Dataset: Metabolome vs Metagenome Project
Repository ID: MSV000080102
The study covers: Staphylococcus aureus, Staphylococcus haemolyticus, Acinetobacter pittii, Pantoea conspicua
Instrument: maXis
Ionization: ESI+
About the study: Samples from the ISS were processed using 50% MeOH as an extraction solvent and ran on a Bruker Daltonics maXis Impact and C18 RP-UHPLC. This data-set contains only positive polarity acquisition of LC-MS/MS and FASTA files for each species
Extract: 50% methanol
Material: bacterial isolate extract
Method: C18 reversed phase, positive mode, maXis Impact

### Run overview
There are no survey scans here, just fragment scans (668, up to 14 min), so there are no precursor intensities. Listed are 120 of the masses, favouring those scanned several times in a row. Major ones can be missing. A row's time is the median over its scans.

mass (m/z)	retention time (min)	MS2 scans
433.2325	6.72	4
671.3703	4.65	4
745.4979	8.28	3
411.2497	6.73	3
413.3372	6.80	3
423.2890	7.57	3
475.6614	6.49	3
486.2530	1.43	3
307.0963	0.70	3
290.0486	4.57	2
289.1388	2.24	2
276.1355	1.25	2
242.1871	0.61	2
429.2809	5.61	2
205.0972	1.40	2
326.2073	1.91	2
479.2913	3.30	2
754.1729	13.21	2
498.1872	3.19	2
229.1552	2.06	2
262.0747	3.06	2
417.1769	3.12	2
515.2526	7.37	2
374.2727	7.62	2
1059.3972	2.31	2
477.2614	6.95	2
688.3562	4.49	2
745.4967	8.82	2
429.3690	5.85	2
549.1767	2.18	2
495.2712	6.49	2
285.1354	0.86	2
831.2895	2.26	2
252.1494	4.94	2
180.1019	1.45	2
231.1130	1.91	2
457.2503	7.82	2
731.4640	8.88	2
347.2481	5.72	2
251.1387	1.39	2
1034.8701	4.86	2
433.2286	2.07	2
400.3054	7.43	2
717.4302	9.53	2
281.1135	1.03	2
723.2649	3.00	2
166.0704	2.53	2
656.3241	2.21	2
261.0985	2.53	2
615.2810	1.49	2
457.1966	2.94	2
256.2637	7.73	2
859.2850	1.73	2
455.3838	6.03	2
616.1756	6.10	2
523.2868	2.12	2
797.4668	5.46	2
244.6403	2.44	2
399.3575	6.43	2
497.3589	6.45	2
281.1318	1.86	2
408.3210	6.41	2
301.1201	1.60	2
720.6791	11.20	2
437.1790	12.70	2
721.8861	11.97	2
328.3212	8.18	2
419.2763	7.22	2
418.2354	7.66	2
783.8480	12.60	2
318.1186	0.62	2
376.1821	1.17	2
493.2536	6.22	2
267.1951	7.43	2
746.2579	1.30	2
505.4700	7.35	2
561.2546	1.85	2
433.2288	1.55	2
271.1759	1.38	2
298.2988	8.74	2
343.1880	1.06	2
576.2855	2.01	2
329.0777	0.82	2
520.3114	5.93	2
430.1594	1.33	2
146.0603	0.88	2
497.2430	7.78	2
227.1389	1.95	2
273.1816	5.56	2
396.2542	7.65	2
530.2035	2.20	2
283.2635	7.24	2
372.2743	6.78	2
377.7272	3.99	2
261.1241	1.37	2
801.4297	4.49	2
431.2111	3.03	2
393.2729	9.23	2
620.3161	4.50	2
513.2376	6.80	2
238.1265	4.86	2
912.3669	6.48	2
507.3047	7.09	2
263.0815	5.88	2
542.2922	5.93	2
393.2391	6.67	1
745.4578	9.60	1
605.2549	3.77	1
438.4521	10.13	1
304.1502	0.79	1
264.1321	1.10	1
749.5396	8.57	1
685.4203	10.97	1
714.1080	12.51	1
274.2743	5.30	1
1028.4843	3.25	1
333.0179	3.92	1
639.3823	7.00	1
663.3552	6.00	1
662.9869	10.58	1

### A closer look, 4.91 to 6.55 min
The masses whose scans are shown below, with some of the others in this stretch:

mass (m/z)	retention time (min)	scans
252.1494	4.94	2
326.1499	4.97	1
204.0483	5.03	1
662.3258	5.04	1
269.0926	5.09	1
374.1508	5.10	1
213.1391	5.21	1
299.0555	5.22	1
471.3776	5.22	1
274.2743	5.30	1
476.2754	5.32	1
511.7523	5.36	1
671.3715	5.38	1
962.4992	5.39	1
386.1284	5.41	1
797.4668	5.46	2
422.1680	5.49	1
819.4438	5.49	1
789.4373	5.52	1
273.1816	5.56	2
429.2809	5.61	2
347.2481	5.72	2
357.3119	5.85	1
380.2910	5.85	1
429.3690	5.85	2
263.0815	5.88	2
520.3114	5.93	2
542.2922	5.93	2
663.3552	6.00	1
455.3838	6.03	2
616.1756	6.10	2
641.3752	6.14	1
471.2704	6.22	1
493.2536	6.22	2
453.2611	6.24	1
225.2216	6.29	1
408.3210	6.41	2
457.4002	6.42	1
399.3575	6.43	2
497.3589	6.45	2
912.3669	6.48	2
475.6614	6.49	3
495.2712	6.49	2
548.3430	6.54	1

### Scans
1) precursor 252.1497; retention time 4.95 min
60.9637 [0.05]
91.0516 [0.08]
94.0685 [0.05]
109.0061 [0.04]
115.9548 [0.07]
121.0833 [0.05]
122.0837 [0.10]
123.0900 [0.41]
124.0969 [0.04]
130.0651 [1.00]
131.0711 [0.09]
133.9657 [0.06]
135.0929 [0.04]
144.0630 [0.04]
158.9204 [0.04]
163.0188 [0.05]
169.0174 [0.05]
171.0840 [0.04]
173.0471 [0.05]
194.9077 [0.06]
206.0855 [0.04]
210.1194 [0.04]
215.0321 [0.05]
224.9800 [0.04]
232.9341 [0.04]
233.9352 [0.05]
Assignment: Ion C16H18N3+, likely [M+H]+ of C16H17N3; structure open. (p = 0.82). Class: Indoles and derivatives.
Peak assignments:
m/z 122.0837 C7H10N2+•
m/z 130.0651 C9H8N+

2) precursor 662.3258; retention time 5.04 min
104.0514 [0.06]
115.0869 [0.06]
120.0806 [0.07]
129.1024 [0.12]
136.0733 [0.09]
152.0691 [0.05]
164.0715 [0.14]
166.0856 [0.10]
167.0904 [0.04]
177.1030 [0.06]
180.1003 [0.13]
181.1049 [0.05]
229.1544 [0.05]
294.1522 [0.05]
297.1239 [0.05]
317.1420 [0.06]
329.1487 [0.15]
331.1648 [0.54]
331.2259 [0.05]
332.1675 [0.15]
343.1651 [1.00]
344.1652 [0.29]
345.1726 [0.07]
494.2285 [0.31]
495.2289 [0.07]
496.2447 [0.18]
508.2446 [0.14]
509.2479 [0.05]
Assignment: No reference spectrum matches. No formula scored well. Low-mass fragments fit 129.1024 C6H13N2O+, 120.0806 C8H10N+, 115.0869 C5H11N2O+.

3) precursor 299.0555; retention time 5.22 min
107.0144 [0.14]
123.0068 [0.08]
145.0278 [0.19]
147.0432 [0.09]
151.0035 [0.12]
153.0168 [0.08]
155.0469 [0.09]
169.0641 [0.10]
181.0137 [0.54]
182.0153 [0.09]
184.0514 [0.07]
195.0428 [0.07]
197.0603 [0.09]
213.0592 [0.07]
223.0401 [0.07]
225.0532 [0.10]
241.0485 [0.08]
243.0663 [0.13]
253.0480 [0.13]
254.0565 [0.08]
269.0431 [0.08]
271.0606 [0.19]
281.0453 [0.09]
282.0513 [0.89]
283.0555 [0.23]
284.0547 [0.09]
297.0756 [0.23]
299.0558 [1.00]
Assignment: Ion C16H11O6+, likely [M+H]+ of C16H10O6; structure open. (p = 0.98).
Ranked candidates for C16H10O6 [M+H]+:
Irisone B, O=c1c(-c2ccccc2O)coc2cc3c(c(O)c12)OCO3, p=0.36
none of these, p=0.64
Peak assignments:
m/z 145.0278 C9H5O2+
m/z 147.0432 C9H7O2+
m/z 169.0641 C12H9O+
m/z 181.0137 C8H5O5+
m/z 195.0428 C13H7O2+
m/z 197.0603 C13H9O2+
m/z 225.0532 C14H9O3+ (C2H2O3 lost)
m/z 241.0485 C14H9O4+ (C2H2O2 lost)
m/z 243.0663 C14H11O4+ (C2O2 lost)
m/z 253.0480 C15H9O4+ (CH2O2 lost)
m/z 269.0431 C15H9O5+ (CH2O lost)
m/z 271.0606 C15H11O5+ (CO lost)
m/z 281.0453 C16H9O5+ (H2O lost)
m/z 282.0513 C16H10O5+•
m/z 299.0558 C16H11O6+ (precursor)

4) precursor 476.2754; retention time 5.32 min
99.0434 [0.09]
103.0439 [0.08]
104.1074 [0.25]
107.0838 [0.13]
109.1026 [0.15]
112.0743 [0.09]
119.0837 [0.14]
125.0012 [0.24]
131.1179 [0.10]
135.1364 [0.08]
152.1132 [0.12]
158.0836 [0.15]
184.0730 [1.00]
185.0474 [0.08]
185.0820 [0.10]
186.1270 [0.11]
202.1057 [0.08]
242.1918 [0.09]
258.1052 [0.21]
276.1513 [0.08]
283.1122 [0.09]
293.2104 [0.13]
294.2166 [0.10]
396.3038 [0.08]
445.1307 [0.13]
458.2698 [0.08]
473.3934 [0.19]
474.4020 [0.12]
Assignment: Ion formula probably C21H44NNaO7P+. (p = 0.75). Class: Glycerophospholipids.
Peak assignments:
m/z 99.0434 C5H7O2+
m/z 104.1074 C5H14NO+
m/z 186.1270 C13H16N+
m/z 202.1057 C7H17NNaO4+
m/z 293.2104 C18H29O3+

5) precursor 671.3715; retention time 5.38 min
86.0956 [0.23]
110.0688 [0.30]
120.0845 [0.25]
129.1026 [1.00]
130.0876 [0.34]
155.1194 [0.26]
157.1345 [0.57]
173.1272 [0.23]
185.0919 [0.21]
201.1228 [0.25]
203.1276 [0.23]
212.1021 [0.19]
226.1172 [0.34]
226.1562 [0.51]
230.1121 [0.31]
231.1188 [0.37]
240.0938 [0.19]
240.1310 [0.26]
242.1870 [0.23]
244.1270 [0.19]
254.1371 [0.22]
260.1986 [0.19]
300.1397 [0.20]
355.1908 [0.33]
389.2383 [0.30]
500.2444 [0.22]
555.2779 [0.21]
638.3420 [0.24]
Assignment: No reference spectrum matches. No formula scored well. Low-mass fragments fit 129.1026 C6H13N2O+, 86.0956 C5H12N+.

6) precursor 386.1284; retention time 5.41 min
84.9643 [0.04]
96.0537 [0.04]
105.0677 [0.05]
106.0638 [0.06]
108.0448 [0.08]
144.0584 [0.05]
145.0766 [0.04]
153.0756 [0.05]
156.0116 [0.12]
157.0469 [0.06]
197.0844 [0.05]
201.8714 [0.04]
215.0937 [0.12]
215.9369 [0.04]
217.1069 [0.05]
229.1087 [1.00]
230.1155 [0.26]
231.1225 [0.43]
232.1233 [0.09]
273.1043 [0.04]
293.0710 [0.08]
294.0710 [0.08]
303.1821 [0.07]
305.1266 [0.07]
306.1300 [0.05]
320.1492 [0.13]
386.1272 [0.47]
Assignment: Ion C18H20N5O3S+, likely [M+H]+ of C18H19N5O3S; structure open. (p = 0.95).
Peak assignments:
m/z 108.0448 C6H6NO+
m/z 144.0584 C5H10N3S+
m/z 145.0766 C9H9N2+
m/z 156.0116 C6H6NO2S+
m/z 197.0844 C8H13N4S+
m/z 217.1069 C11H13N4O+
m/z 229.1087 C12H13N4O+
m/z 230.1155 C12H14N4O+•
m/z 231.1225 C12H15N4O+
m/z 273.1043 C15H17N2OS+
m/z 293.0710 C12H13N4O3S+ (C6H7N lost)
m/z 294.0710 C16H12N3OS+ (C2H8N2O2 lost)
m/z 320.1492 C18H18N5O+ (H2O2S lost)
m/z 386.1272 C18H20N5O3S+ (precursor)

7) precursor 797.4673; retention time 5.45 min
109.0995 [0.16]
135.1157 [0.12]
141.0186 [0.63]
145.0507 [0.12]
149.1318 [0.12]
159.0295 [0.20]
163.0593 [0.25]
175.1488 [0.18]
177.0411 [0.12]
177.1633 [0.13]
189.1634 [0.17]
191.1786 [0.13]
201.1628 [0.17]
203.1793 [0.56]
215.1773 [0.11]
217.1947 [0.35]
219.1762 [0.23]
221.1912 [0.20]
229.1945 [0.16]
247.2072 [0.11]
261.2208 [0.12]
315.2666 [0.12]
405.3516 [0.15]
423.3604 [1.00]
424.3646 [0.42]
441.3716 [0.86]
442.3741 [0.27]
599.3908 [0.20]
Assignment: Tentatively Soyasaponin III, CC1(C)CC(O)C2(C)CCC3(C)C(=CCC4C5(C)CCC(OC6OC(C(=O)O)C(O)C(O)C6OC6OC(CO)C(O)C(O)C6O)C(C)(CO)C5CCC43C)C2C1 or a related isomer (C42H68O14, [M+H]+). (p = 0.68). Class: Prenol lipids.
Peak assignments:
m/z 135.1157 C10H15+
m/z 141.0186 C6H5O4+
m/z 149.1318 C11H17+
m/z 159.0295 C6H7O5+
m/z 163.0593 C6H11O5+
m/z 175.1488 C13H19+
m/z 177.1633 C13H21+
m/z 189.1634 C14H21+
m/z 191.1786 C14H23+
m/z 201.1628 C15H21+
m/z 203.1793 C15H23+
m/z 217.1947 C16H25+
m/z 229.1945 C17H25+
m/z 261.2208 C18H29O+
m/z 315.2666 C22H35O+
m/z 405.3516 C30H45+
m/z 423.3604 C30H47O+
m/z 441.3716 C30H49O2+
m/z 599.3908 C36H55O7+

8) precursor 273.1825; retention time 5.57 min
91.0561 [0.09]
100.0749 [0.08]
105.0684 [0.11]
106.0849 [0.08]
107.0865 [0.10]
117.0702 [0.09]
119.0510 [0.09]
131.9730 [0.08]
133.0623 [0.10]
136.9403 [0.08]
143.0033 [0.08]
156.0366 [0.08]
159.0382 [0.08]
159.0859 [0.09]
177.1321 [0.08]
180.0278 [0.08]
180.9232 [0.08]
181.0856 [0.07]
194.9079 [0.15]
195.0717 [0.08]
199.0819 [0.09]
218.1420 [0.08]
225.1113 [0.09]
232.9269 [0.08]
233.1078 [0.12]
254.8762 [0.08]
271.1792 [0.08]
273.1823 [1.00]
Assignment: Composition C16H26NaO2+; not identified further. This ion alone may not settle the call.

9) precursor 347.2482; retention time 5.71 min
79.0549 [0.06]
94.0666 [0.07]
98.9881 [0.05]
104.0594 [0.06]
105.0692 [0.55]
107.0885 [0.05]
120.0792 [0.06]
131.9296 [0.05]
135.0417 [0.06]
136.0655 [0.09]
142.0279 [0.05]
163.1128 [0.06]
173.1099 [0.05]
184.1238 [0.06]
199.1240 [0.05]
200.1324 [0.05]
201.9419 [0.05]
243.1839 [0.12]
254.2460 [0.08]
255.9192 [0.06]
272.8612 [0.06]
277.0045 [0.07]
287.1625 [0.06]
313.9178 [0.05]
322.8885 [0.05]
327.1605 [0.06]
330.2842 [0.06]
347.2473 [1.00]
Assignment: Ion formula probably C24H31N2+.

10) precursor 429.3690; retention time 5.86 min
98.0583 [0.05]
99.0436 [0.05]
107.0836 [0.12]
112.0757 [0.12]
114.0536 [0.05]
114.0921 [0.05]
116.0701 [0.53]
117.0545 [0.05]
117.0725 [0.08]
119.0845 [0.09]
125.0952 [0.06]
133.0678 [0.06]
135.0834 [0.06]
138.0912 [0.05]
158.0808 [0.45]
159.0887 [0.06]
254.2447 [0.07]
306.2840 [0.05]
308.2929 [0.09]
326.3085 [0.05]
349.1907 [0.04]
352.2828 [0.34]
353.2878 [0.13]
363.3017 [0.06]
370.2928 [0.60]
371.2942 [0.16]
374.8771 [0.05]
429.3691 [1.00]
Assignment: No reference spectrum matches. Candidate ion formulas, none certain: C24H49N2O4+ 0.53. If right, neutral C24H48N2O4, [M+H]+. If C24H49N2O4+: peaks explained: 370.2928 C21H40NO4+, 363.3017 C22H39N2O2+, 352.2828 C21H38NO3+, 308.2929 C20H38NO+, 158.0808 C7H12NO3+, 138.0912 C8H12NO+, 125.0952 C8H13O+, 119.0845 C9H11+, 117.0545 C5H9O3+, 116.0701 C5H10NO2+, 114.0921 C6H12NO+, 112.0757 C6H10NO+, 99.0436 C5H7O2+.

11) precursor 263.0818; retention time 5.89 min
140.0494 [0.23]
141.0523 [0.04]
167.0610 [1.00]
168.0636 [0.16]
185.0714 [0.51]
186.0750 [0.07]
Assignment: Tentatively furan-2-yl(9H-pyrido[3,4-b]indol-1-yl)methanone, O=C(c1ccco1)c1nccc2c1[nH]c1ccccc12 (C16H10N2O2, [M+H]+). (p = 0.66).
Ranked candidates for C16H10N2O2 [M+H]+:
furan-2-yl(9H-pyrido[3,4-b]indol-1-yl)methanone, O=C(c1ccco1)c1nccc2c1[nH]c1ccccc12, p=0.66
furan-2-yl(pyrrolo[1,2-a]quinoxalin-4-yl)methanone, O=C(c1ccco1)c1nc2ccccc2n2cccc12, p=0.03
none of these, p=0.31
Peak assignments:
m/z 140.0494 C10H6N+
m/z 167.0610 C11H7N2+ (C5H4O2 lost)

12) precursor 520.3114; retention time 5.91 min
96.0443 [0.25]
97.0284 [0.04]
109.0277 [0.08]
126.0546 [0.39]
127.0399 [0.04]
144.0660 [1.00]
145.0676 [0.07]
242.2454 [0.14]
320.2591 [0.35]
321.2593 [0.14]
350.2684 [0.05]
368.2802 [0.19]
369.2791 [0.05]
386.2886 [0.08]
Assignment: Ion C25H46NO10+, likely [M+H]+ of C25H45NO10; structure open. (p = 0.96).
Peak assignments:
m/z 96.0443 C5H6NO+
m/z 97.0284 C5H5O2+
m/z 109.0277 C6H5O2+
m/z 126.0546 C6H8NO2+
m/z 144.0660 C6H10NO3+
m/z 320.2591 C20H34NO2+
m/z 350.2684 C21H36NO3+
m/z 368.2802 C21H38NO4+
m/z 386.2886 C21H40NO5+

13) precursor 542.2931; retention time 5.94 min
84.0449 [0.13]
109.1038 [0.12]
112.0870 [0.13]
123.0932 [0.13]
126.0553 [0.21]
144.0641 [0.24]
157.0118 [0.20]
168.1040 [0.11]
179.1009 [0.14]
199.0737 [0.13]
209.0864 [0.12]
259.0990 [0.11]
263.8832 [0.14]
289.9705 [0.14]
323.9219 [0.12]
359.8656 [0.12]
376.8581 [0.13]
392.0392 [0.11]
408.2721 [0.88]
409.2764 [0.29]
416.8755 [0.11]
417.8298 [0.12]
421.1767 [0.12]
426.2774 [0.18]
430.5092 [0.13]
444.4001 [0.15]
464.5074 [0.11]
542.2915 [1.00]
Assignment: Comes out with scan 12, and the two masses fit one molecule, C25H45NO10, as [M+H]+ there and [M+Na]+ here. So this ion is probably C25H45NNaO10+.

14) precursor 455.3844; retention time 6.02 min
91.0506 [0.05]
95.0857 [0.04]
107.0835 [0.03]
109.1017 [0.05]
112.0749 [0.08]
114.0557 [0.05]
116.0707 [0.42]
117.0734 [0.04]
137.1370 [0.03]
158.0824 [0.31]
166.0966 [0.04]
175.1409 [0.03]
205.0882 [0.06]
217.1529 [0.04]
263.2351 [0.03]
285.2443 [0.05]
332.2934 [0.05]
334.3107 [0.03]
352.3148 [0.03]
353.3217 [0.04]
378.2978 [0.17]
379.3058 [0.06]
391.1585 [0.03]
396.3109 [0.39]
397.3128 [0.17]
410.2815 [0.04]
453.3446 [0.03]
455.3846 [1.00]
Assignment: Ion formula probably C26H51N2O4+. (p = 0.54).
Peak assignments:
m/z 91.0506 C2H7N2O2+
m/z 95.0857 C7H11+
m/z 109.1017 C8H13+
m/z 112.0749 C6H10NO+
m/z 114.0557 C5H8NO2+
m/z 116.0707 C5H10NO2+
m/z 263.2351 C18H31O+
m/z 334.3107 C22H40NO+
m/z 378.2978 C23H40NO3+
m/z 379.3058 C23H41NO3+•
m/z 396.3109 C23H42NO4+ (C3H9N lost)
m/z 455.3846 C26H51N2O4+ (precursor)

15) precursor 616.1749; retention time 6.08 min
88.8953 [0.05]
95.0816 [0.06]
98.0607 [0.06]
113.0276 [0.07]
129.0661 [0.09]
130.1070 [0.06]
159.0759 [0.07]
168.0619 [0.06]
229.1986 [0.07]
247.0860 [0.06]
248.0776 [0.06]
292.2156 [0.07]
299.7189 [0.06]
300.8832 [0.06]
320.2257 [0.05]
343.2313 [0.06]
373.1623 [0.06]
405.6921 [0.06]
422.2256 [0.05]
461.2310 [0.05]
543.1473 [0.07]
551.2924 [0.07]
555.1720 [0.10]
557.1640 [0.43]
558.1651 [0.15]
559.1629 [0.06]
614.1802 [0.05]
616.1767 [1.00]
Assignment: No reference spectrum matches. No formula scored well. Low-mass fragments fit 159.0759 C6H11N2O3+, 98.0607 C5H8NO+.

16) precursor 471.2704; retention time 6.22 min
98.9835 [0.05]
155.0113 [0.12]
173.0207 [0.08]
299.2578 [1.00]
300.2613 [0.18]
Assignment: Lipid LPG 15:0 (C21H43O9P, [M+H]+); chains and positions are not fixed. (p = 0.96).
Peak assignments:
m/z 98.9835 H4O4P+
m/z 173.0207 C3H10O6P+
m/z 299.2578 C18H35O3+

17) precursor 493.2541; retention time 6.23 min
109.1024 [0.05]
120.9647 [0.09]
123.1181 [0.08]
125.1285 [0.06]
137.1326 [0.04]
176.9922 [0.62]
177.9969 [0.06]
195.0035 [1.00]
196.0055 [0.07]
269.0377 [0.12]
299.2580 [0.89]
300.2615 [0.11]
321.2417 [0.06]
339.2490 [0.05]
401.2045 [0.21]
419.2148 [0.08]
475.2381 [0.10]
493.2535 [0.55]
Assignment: Appears at about the same time as scan 16, and the two masses fit one molecule, C21H43O9P, as [M+H]+ there and [M+Na]+ here. Likely the lipid LPG 15:0 (C21H43O9P, [M+Na]+). (p = 0.90).
Peak assignments:
m/z 137.1326 C10H17+
m/z 176.9922 C3H7NaO5P+
m/z 195.0035 C3H9NaO6P+
m/z 269.0377 C6H15NaO8P+
m/z 299.2580 C18H35O3+
m/z 321.2417 C20H33O3+
m/z 339.2490 C18H36NaO4+
m/z 401.2045 C18H35NaO6P+ (C3H8O3 lost)
m/z 419.2148 C18H37NaO7P+ (C3H6O2 lost)
m/z 493.2535 C21H43NaO9P+ (precursor)

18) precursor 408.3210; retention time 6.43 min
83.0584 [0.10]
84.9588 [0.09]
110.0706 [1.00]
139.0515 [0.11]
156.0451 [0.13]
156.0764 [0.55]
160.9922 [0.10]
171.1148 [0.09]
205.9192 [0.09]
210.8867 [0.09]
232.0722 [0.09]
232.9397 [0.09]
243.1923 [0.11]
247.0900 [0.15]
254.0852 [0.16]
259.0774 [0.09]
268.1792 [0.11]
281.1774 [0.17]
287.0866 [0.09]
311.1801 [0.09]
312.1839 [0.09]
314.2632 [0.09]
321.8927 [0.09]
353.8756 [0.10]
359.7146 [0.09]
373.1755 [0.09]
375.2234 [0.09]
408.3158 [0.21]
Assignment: Tentatively CCCCCCCCCCCCCCCCC(=O)NC(Cc1ncc[nH]1)C(=O)O or a related isomer (C23H41N3O3, [M+H]+). (p = 0.58). Class: Carboxylic acids and derivatives.
Ranked candidates for C23H41N3O3 [M+H]+:
CCCCCCCCCCCCCCCCC(=O)NC(Cc1ncc[nH]1)C(=O)O, p=0.18
2-(heptadecanoylamino)-3-(1H-imidazol-5-yl)propanoic acid, CCCCCCCCCCCCCCCCC(=O)NC(Cc1cnc[nH]1)C(=O)O (in silico), p=0.04
none of these, p=0.78
Peak assignments:
m/z 110.0706 C5H8N3+
m/z 156.0451 C10H6NO+
m/z 156.0764 C6H10N3O2+
m/z 268.1792 C14H24N2O3+•

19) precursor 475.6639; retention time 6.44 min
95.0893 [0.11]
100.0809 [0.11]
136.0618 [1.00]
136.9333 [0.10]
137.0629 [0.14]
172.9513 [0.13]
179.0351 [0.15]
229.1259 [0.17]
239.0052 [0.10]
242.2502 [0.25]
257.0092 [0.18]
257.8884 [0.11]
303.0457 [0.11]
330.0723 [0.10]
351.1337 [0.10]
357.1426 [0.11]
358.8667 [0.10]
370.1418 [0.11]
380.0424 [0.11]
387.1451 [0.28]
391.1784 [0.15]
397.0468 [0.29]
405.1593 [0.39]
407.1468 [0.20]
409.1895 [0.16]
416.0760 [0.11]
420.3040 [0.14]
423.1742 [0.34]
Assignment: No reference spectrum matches. No formula scored well.

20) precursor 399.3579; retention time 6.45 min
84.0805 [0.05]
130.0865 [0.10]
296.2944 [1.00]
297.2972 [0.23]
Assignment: [M+H]+ of C23H46N2O3; probably pendecamaine, CCCCCCCCCCCCCCCC(=O)NCCC[N+](C)(C)CC(=O)[O-] or a near isomer. (p = 0.79). Class: Carboxylic acids and derivatives.
Peak assignments:
m/z 84.0805 C5H10N+
m/z 130.0865 C6H12NO2+
m/z 296.2944 C19H38NO+

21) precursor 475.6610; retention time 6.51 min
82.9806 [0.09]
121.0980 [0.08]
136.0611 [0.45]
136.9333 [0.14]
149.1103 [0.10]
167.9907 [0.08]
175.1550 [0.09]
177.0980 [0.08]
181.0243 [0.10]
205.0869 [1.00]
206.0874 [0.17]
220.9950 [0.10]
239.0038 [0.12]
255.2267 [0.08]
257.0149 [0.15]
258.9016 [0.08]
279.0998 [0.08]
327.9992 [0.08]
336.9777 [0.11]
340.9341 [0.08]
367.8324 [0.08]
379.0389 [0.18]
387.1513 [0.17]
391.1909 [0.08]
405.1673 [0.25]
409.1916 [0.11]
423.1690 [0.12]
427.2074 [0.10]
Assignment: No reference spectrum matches. No formula scored well.

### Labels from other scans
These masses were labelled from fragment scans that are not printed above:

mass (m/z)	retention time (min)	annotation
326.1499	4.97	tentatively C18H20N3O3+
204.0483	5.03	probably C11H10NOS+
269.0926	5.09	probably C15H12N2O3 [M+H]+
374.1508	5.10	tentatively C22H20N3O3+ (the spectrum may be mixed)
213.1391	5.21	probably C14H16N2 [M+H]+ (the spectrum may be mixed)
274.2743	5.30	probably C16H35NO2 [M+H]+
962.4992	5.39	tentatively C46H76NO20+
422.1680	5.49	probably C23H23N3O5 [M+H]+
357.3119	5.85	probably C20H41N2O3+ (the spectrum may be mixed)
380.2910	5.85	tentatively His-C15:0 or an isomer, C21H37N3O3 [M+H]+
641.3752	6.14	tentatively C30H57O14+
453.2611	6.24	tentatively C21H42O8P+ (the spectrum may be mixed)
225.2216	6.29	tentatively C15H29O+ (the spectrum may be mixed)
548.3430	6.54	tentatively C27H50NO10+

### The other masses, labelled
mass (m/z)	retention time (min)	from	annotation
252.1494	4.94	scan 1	probably C16H17N3 [M+H]+
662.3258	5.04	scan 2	no label
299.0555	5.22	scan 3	probably C16H10O6 [M+H]+
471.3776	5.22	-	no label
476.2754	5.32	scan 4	tentatively C21H44NNaO7P+
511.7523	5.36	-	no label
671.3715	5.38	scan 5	no label
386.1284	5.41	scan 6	probably C18H19N5O3S [M+H]+
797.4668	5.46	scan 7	tentatively Soyasaponin III or an isomer, C42H68O14 [M+H]+
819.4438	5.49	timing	probably [M+Na]+ of the molecule that gives 797.4668 (tentatively Soyasaponin III or an isomer)
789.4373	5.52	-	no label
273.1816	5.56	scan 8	probably C16H26NaO2+
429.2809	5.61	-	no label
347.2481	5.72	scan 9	tentatively C24H31N2+
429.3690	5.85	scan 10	no label
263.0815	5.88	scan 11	tentatively furan-2-yl(9H-pyrido[3,4-b]indol-1-yl)methanone, C16H10N2O2 [M+H]+
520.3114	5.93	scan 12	probably C25H45NO10 [M+H]+
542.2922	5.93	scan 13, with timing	probably [M+Na]+ of the molecule that gives 520.3114 (C25H45NO10)
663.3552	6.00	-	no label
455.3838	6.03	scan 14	tentatively C26H51N2O4+
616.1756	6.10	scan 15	no label
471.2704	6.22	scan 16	LPG 15:0, C21H43O9P [M+H]+
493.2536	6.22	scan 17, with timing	probably [M+Na]+ of the molecule that gives 471.2704 (LPG 15:0)
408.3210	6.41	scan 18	tentatively CCCCCCCCCCCCCCCCC(=O)NC(Cc1ncc[nH]1)C(=O)O or an isomer, C23H41N3O3 [M+H]+
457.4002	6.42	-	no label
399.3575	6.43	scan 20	likely pendecamaine or an isomer, C23H46N2O3 [M+H]+, usually a lab contaminant
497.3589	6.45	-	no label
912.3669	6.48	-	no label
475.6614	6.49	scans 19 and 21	no label
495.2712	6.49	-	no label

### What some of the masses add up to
- At 5.46 min, 2 masses probably come from one molecule, tentatively Soyasaponin III or an isomer (C42H68O14): 797.4668 [M+H]+ and 819.4438 [M+Na]+.
- At 5.93 min, 2 masses probably come from one molecule, C25H45NO10: 520.3114 [M+H]+ and 542.2922 [M+Na]+.
- At 6.22 min, 2 masses probably come from one molecule, LPG 15:0 (C21H43O9P): 471.2704 [M+H]+ and 493.2536 [M+Na]+.